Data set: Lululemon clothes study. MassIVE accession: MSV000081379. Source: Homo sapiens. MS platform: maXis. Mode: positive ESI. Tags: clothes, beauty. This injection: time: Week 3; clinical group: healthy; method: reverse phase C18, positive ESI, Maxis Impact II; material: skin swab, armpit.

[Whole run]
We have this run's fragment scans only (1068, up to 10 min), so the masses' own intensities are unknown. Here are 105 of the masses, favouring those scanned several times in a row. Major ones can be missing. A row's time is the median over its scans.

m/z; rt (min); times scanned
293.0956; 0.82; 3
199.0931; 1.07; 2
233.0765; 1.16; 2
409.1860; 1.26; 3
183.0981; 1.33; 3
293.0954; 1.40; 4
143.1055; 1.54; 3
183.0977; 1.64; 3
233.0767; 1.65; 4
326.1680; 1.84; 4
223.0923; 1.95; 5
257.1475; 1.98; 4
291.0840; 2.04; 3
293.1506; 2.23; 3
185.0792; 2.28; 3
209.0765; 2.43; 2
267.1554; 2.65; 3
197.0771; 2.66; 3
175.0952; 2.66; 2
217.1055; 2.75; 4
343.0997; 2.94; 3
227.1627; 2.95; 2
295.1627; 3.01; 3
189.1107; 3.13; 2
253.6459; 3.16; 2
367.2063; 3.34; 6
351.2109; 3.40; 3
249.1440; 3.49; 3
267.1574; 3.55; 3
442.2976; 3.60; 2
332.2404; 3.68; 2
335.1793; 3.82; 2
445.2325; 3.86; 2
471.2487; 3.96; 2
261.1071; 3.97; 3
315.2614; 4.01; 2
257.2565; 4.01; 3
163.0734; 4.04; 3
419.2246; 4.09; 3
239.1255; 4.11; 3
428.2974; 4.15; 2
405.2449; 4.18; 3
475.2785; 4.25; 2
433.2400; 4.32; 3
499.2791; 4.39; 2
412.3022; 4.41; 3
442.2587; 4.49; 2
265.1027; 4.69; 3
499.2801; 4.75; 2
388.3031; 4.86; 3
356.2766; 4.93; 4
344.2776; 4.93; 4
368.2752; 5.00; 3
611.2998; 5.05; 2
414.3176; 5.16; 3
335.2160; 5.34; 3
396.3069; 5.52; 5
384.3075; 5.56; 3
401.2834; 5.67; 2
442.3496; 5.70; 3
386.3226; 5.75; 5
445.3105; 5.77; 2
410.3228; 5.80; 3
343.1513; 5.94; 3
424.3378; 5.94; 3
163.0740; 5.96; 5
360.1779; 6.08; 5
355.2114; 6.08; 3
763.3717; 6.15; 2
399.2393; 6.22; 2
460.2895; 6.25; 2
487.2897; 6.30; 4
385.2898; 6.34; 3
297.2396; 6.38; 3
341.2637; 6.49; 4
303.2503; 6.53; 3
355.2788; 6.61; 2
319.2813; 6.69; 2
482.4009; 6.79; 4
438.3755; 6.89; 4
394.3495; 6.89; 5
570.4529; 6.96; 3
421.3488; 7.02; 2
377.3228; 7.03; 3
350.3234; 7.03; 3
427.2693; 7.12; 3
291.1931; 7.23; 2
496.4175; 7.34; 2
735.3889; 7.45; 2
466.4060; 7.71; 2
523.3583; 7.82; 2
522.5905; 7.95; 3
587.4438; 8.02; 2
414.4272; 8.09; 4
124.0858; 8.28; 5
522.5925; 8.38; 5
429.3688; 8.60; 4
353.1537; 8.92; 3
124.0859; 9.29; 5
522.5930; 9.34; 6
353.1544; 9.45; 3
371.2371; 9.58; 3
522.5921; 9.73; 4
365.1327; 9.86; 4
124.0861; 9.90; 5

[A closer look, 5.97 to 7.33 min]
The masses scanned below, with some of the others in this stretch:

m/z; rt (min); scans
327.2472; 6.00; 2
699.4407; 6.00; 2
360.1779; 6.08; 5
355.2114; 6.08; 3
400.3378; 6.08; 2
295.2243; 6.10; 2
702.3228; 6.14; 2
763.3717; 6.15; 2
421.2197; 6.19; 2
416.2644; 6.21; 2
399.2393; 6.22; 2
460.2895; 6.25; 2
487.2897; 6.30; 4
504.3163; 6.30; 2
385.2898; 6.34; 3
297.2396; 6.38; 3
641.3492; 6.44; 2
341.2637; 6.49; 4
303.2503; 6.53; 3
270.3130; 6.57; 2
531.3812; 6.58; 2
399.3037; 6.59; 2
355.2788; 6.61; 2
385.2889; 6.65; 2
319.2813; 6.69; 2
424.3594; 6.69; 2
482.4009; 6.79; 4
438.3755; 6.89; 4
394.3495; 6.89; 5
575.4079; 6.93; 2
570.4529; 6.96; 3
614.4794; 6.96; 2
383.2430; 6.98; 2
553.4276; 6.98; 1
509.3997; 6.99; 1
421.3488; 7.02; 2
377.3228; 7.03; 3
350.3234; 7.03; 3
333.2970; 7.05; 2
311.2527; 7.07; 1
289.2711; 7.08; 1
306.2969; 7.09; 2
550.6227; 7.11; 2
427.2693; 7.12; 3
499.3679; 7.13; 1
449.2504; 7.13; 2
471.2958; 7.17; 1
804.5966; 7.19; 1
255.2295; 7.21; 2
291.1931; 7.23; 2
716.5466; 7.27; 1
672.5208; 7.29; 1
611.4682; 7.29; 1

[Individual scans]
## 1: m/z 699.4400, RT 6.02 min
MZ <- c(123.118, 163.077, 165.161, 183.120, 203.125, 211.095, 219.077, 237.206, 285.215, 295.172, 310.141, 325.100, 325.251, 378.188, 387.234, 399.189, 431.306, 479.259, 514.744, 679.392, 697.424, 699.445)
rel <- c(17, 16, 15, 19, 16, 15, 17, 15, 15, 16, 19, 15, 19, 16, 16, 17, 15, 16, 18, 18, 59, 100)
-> Small ions: 123.118 C9H15+.

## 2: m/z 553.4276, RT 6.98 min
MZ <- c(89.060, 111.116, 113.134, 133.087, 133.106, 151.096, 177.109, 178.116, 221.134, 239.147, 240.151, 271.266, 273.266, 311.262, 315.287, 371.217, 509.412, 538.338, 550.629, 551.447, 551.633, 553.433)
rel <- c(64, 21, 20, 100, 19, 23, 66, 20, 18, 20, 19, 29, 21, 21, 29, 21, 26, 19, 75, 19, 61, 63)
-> Tentative composition C29H61O9+. A better scan would help confirm this.

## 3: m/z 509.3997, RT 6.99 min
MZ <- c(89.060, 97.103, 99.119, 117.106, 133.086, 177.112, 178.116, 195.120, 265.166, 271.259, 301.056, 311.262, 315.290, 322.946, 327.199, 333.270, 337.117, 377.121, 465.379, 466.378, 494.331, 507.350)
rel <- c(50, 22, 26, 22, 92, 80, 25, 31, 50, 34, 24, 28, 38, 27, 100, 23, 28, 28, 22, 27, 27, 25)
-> Tentative composition C27H57O8+. A better scan would help confirm this.

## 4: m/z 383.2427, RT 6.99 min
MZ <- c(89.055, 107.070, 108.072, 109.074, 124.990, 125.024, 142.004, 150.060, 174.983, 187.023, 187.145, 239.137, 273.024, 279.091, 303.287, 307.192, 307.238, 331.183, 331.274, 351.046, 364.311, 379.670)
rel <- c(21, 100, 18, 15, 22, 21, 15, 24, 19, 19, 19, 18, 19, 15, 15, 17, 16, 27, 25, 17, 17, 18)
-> Tentative composition C18H39O6S+. A better scan would help confirm this. Much of the strong signal is not assigned to this ion.

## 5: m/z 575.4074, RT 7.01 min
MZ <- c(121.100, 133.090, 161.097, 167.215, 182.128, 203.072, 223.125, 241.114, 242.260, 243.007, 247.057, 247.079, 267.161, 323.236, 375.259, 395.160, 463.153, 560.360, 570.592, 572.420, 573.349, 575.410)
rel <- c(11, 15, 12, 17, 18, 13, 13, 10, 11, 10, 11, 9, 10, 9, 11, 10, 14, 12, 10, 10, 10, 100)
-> Tentative composition C29H60NaO9+. Another ion of the same compound would help confirm this.

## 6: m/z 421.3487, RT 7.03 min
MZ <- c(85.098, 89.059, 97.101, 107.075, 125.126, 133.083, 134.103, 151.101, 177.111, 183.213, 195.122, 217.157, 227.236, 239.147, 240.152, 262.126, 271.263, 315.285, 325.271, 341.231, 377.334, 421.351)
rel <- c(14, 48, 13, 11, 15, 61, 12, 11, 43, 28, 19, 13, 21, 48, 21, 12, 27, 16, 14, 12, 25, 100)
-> Tentative composition C23H49O6+. A better scan would help confirm this.

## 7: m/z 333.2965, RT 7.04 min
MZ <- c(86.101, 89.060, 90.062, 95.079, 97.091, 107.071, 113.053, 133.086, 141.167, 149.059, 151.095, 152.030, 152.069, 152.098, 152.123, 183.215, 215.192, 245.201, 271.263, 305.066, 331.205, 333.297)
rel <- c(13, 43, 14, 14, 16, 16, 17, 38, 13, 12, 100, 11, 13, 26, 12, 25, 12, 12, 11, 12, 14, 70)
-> Tentative composition C19H41O4+.

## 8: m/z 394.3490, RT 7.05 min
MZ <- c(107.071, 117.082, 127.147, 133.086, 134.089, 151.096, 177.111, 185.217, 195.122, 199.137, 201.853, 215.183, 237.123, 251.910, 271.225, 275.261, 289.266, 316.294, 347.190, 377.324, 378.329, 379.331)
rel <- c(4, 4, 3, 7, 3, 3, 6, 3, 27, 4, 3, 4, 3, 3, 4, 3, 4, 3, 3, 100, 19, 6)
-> C21H48NO5+; most likely C21H44O5 as [M+NH4]+. No structure assigned. Class: Organooxygen compounds. A better scan would help confirm this.
Peaks:
  195.122 = C8H19O5+
  377.324 = C21H45O5+
Possible structures for C21H44O5 [M+NH4]+ (probability):
  2-[2-[2-(2-tridecoxyethoxy)ethoxy]ethoxy]ethanol, CCCCCCCCCCCCCOCCOCCOCCOCCO, p=21%
  2-[2-[2-[2-(11-methyldodecoxy)ethoxy]ethoxy]ethoxy]ethanol, CC(C)CCCCCCCCCCOCCOCCOCCOCCO, p=9%
  CCCCCCCCCC(C)CCOCCOCCOCCOCCO (in silico), p=3%
  something else, p=67%

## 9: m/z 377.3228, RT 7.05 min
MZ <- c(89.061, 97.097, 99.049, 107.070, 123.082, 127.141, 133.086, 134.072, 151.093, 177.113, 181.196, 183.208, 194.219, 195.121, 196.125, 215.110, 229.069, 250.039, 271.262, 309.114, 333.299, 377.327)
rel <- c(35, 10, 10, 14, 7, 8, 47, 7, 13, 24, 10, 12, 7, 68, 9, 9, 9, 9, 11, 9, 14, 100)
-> Tentative composition C21H45O5+.
Peaks:
  107.070 = C4H11O3+
  123.082 = C8H11O+
  181.196 = C13H25+
  195.121 = C8H19O5+
  271.262 = C17H35O2+
  333.299 = C19H41O4+
  377.327 = C21H45O5+ precursor
Possible structures for C21H44O5 [M+H]+ (probability):
  2-[2-[2-(2-tridecoxyethoxy)ethoxy]ethoxy]ethanol, CCCCCCCCCCCCCOCCOCCOCCOCCO, p=38%
  2-[2-[2-(2-tridecan-6-yloxyethoxy)ethoxy]ethoxy]ethanol, CCCCCCCC(CCCCC)OCCOCCOCCOCCO, p=4%
  something else, p=58%

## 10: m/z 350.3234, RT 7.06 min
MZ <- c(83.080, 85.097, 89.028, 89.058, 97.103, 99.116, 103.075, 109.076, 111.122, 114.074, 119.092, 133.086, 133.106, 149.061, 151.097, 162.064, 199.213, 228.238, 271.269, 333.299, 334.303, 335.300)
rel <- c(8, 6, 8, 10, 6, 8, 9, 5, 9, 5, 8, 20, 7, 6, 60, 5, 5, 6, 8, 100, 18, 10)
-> [M+NH4]+ of C19H40O4; a weak lead is 2-[2-(2-tridecoxyethoxy)ethoxy]ethanol, CCCCCCCCCCCCCOCCOCCOCCO or something close to it. A better scan would help confirm this.
Peaks:
  97.103 = C7H13+
  99.116 = C7H15+
  103.075 = C5H11O2+
  151.097 = C6H15O4+
  333.299 = C19H41O4+

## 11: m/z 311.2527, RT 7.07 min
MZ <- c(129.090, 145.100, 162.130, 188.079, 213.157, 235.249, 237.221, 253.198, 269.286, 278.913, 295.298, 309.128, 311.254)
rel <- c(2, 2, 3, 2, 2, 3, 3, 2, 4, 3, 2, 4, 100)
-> Composition C17H36NaO3+; not identified further. Another ion of the same compound would help confirm this.

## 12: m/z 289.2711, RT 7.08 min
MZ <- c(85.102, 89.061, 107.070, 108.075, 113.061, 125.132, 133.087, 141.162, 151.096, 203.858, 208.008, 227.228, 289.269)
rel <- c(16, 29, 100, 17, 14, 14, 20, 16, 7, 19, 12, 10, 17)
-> C17H37O3+; most likely C17H36O3 as [M+H]+. No structure assigned. A better scan would help confirm this.
Peaks:
  85.102 = C6H13+
  107.070 = C4H11O3+
  125.132 = C9H17+
  141.162 = C10H21+
Possible structures for C17H36O3 [M+H]+ (probability):
  2-(2-tridecoxyethoxy)ethanol, CCCCCCCCCCCCCOCCOCCO, p=10%
  something else, p=90%

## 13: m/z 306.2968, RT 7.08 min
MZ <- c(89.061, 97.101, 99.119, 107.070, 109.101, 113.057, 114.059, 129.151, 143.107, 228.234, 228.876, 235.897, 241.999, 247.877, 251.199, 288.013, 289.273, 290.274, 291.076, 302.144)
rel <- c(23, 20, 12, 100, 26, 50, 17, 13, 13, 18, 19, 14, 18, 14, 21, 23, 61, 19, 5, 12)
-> Comes out with scan 12, and the two masses fit one molecule, C17H36O3, as [M+H]+ there and [M+NH4]+ here. That would make the ion C17H40NO3+.
Peaks:
  97.101 = C7H13+
  99.119 = C7H15+
  107.070 = C4H11O3+
  109.101 = C8H13+
  143.107 = C8H15O2+
  228.234 = C14H30NO+
  289.273 = C17H37O3+

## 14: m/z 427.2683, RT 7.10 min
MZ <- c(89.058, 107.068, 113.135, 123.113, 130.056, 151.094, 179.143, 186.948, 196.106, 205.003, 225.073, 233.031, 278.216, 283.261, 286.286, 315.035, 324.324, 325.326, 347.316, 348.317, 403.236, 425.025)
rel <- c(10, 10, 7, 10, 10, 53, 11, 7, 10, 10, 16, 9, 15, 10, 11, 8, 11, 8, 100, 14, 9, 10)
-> [M+H]+ of C20H42O7S; a weak lead is 2-[2-(2-tetradecoxyethoxy)ethoxy]ethyl hydrogen sulfate, CCCCCCCCCCCCCCOCCOCCOCCOS(=O)(=O)O or something close to it. Class: Organic sulfuric acids and derivatives. A better scan would help confirm this.
Peaks:
  89.058 = C4H9O2+
  179.143 = C12H19O+
  283.261 = C18H35O2+
  347.316 = C20H43O4+

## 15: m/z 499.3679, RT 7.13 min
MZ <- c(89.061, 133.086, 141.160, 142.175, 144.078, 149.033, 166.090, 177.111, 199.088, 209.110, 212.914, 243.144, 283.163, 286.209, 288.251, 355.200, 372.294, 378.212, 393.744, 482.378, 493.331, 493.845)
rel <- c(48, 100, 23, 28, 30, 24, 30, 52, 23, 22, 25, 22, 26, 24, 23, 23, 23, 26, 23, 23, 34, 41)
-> Small ions: 89.061 C4H9O2+. Often a marker: 89.061 (polyethylene glycol unit); isomers are possible.

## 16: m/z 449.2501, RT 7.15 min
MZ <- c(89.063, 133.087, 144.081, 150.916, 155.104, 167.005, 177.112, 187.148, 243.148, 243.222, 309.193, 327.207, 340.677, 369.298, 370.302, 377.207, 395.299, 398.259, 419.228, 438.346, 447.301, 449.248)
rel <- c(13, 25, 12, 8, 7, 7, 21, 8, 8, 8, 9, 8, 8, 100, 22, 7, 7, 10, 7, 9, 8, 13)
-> Appears at about the same time as scan 14, and together they fit one molecule, C20H42O7S, as [M+H]+ there and [M+Na]+ here. [M+Na]+ of C20H42O7S; probably 2-[2-(2-tetradecoxyethoxy)ethoxy]ethyl hydrogen sulfate, CCCCCCCCCCCCCCOCCOCCOCCOS(=O)(=O)O or a near isomer. Class: Organic sulfuric acids and derivatives. A better scan would help confirm this.
Peaks:
  133.087 = C6H13O3+
  155.104 = C7H16NaO2+
  177.112 = C8H17O4+
  309.193 = C14H29O7+
  369.298 = C20H42NaO4+

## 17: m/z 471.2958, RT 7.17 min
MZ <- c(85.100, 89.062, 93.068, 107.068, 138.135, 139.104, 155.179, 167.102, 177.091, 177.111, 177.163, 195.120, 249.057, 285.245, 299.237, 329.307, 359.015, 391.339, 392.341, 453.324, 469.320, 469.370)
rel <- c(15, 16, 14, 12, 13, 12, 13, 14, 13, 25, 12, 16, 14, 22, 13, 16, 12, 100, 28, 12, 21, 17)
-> Tentative composition C22H47O8S+. A better scan would help confirm this.

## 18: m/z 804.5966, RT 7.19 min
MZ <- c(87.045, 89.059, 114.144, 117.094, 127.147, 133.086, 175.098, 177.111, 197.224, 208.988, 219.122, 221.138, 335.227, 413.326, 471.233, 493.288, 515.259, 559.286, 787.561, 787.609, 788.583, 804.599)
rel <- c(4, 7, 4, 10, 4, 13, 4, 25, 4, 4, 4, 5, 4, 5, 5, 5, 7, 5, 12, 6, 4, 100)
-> Tentative composition C40H86NO14+. Another ion of the same compound would help confirm this.
Peaks:
  87.045 = C4H7O2+
  89.059 = C4H9O2+
  127.147 = C9H19+
  133.086 = C6H13O3+
  175.098 = C8H15O4+
  177.111 = C8H17O4+
  219.122 = C10H19O5+
  221.138 = C10H21O5+
  413.326 = C24H45O5+
  788.583 = C39H82NO14+
  804.599 = C40H86NO14+ precursor

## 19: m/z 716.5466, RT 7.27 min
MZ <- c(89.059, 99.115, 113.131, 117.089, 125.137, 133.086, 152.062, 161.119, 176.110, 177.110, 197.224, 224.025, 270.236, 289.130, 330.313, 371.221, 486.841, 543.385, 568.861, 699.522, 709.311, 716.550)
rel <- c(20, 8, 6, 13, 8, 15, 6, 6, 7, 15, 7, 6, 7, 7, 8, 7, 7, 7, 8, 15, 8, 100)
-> Tentative composition C36H78NO12+. A better scan would help confirm this.
Peaks:
  89.059 = C4H9O2+
  99.115 = C7H15+
  113.131 = C8H17+
  117.089 = C6H13O2+
  133.086 = C6H13O3+
  161.119 = C8H17O3+
  177.110 = C8H17O4+
  197.224 = C14H29+
  289.130 = C13H21O7+
  371.221 = C23H31O4+
  699.522 = C36H75O12+
  716.550 = C36H78NO12+ precursor

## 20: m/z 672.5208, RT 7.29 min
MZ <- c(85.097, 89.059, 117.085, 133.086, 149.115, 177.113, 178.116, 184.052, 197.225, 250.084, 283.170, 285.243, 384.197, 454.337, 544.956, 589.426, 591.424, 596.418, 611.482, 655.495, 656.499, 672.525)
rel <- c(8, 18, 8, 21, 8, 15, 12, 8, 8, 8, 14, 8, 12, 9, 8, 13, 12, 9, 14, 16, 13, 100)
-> Tentative composition C34H74NO11+. A better scan would help confirm this.

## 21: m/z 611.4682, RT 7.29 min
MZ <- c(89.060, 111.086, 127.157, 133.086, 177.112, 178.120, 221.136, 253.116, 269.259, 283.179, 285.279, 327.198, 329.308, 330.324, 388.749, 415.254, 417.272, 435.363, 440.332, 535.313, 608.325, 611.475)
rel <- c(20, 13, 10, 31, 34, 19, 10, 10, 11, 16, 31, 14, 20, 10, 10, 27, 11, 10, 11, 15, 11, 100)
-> Tentative composition C32H67O10+.

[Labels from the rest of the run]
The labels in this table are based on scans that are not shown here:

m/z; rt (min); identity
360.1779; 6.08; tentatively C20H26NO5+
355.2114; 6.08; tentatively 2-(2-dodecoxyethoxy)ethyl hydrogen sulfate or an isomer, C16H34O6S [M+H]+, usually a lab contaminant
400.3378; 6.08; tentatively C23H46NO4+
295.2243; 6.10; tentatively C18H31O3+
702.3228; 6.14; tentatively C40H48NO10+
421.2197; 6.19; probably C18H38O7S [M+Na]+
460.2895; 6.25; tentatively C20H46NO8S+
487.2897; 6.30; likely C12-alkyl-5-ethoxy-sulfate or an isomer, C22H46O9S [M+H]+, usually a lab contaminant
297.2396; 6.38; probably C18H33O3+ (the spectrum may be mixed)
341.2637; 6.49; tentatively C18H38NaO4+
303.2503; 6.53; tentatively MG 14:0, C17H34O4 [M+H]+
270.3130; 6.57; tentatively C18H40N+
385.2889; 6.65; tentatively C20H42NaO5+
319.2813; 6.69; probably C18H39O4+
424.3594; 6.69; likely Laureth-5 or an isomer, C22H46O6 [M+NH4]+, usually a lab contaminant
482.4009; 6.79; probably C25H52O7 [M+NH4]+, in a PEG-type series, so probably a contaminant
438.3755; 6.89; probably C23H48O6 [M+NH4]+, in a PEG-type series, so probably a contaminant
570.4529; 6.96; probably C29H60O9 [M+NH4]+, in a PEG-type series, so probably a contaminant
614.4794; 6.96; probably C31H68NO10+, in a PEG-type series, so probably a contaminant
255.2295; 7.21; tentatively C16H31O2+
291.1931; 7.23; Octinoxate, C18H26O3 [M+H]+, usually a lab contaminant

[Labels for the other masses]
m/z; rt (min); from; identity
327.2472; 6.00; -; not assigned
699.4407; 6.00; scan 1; not assigned
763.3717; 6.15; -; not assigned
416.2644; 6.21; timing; probably [M+NH4]+ of the molecule that gives 421.2197 (C18H38O7S)
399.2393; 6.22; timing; probably [M+H]+ of the molecule that gives 421.2197 (C18H38O7S)
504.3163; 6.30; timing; probably [M+NH4]+ of the molecule that gives 487.2897 (likely C12-alkyl-5-ethoxy-sulfate or an isomer), usually a lab contaminant
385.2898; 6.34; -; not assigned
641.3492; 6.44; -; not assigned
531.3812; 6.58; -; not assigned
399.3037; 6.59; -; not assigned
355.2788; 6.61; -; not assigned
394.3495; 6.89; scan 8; probably C21H44O5 [M+NH4]+, in a PEG-type series, so probably a contaminant
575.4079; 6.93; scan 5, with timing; probably [M+Na]+ of the molecule that gives 570.4529 (C29H60O9), in a PEG-type series, so probably a contaminant
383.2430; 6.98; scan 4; tentatively C18H39O6S+ (the spectrum may be mixed)
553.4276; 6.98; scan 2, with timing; probably [M+H]+ of the molecule that gives 570.4529 (C29H60O9), in a PEG-type series, so probably a contaminant
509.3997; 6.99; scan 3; tentatively C27H57O8+
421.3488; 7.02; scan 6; tentatively C23H49O6+
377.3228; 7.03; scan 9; tentatively C21H45O5+
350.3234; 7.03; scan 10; tentatively 2-[2-(2-tridecoxyethoxy)ethoxy]ethanol or an isomer, C19H40O4 [M+NH4]+, usually a lab contaminant
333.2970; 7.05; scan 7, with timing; probably [M+H]+ of the molecule that gives 350.3234 (tentatively 2-[2-(2-tridecoxyethoxy)ethoxy]ethanol or an isomer), usually a lab contaminant
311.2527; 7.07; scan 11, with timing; probably [M+Na]+ of the molecule that gives 289.2711 (C17H36O3)
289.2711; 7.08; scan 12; probably C17H36O3 [M+H]+
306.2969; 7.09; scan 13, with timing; probably [M+NH4]+ of the molecule that gives 289.2711 (C17H36O3)
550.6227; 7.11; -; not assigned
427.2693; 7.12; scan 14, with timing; probably [M+H]+ of the molecule that gives 449.2504 (C20H42O7S), usually a lab contaminant
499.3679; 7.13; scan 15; not assigned
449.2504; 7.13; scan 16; likely 2-[2-(2-tetradecoxyethoxy)ethoxy]ethyl hydrogen sulfate or an isomer, C20H42O7S [M+Na]+, usually a lab contaminant
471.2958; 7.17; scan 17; tentatively C22H47O8S+
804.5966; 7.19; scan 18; tentatively C40H86NO14+
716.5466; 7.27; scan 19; tentatively C36H78NO12+
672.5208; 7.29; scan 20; tentatively C34H74NO11+
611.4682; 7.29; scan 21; tentatively C32H67O10+

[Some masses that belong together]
- At 6.19 min, 3 masses probably come from one molecule, C18H38O7S: 421.2197 [M+Na]+, 399.2393 [M+H]+ and 416.2644 [M+NH4]+.
- At 6.30 min, 2 masses probably come from one molecule, likely C12-alkyl-5-ethoxy-sulfate or an isomer (C22H46O9S), usually a lab contaminant: 487.2897 [M+H]+ and 504.3163 [M+NH4]+.
- At 6.96 min, 3 masses probably come from one molecule, C29H60O9, in a PEG-type series, so probably a contaminant: 570.4529 [M+NH4]+, 553.4276 [M+H]+ and 575.4079 [M+Na]+.
- At 7.03 min, 2 masses probably come from one molecule, tentatively 2-[2-(2-tridecoxyethoxy)ethoxy]ethanol or an isomer (C19H40O4), usually a lab contaminant: 350.3234 [M+NH4]+ and 333.2970 [M+H]+.
- At 7.08 min, 3 masses probably come from one molecule, C17H36O3: 289.2711 [M+H]+, 311.2527 [M+Na]+ and 306.2969 [M+NH4]+.
- At 7.13 min, 2 masses probably come from one molecule, likely 2-[2-(2-tetradecoxyethoxy)ethoxy]ethyl hydrogen sulfate or an isomer (C20H42O7S), usually a lab contaminant: 449.2504 [M+Na]+ and 427.2693 [M+H]+.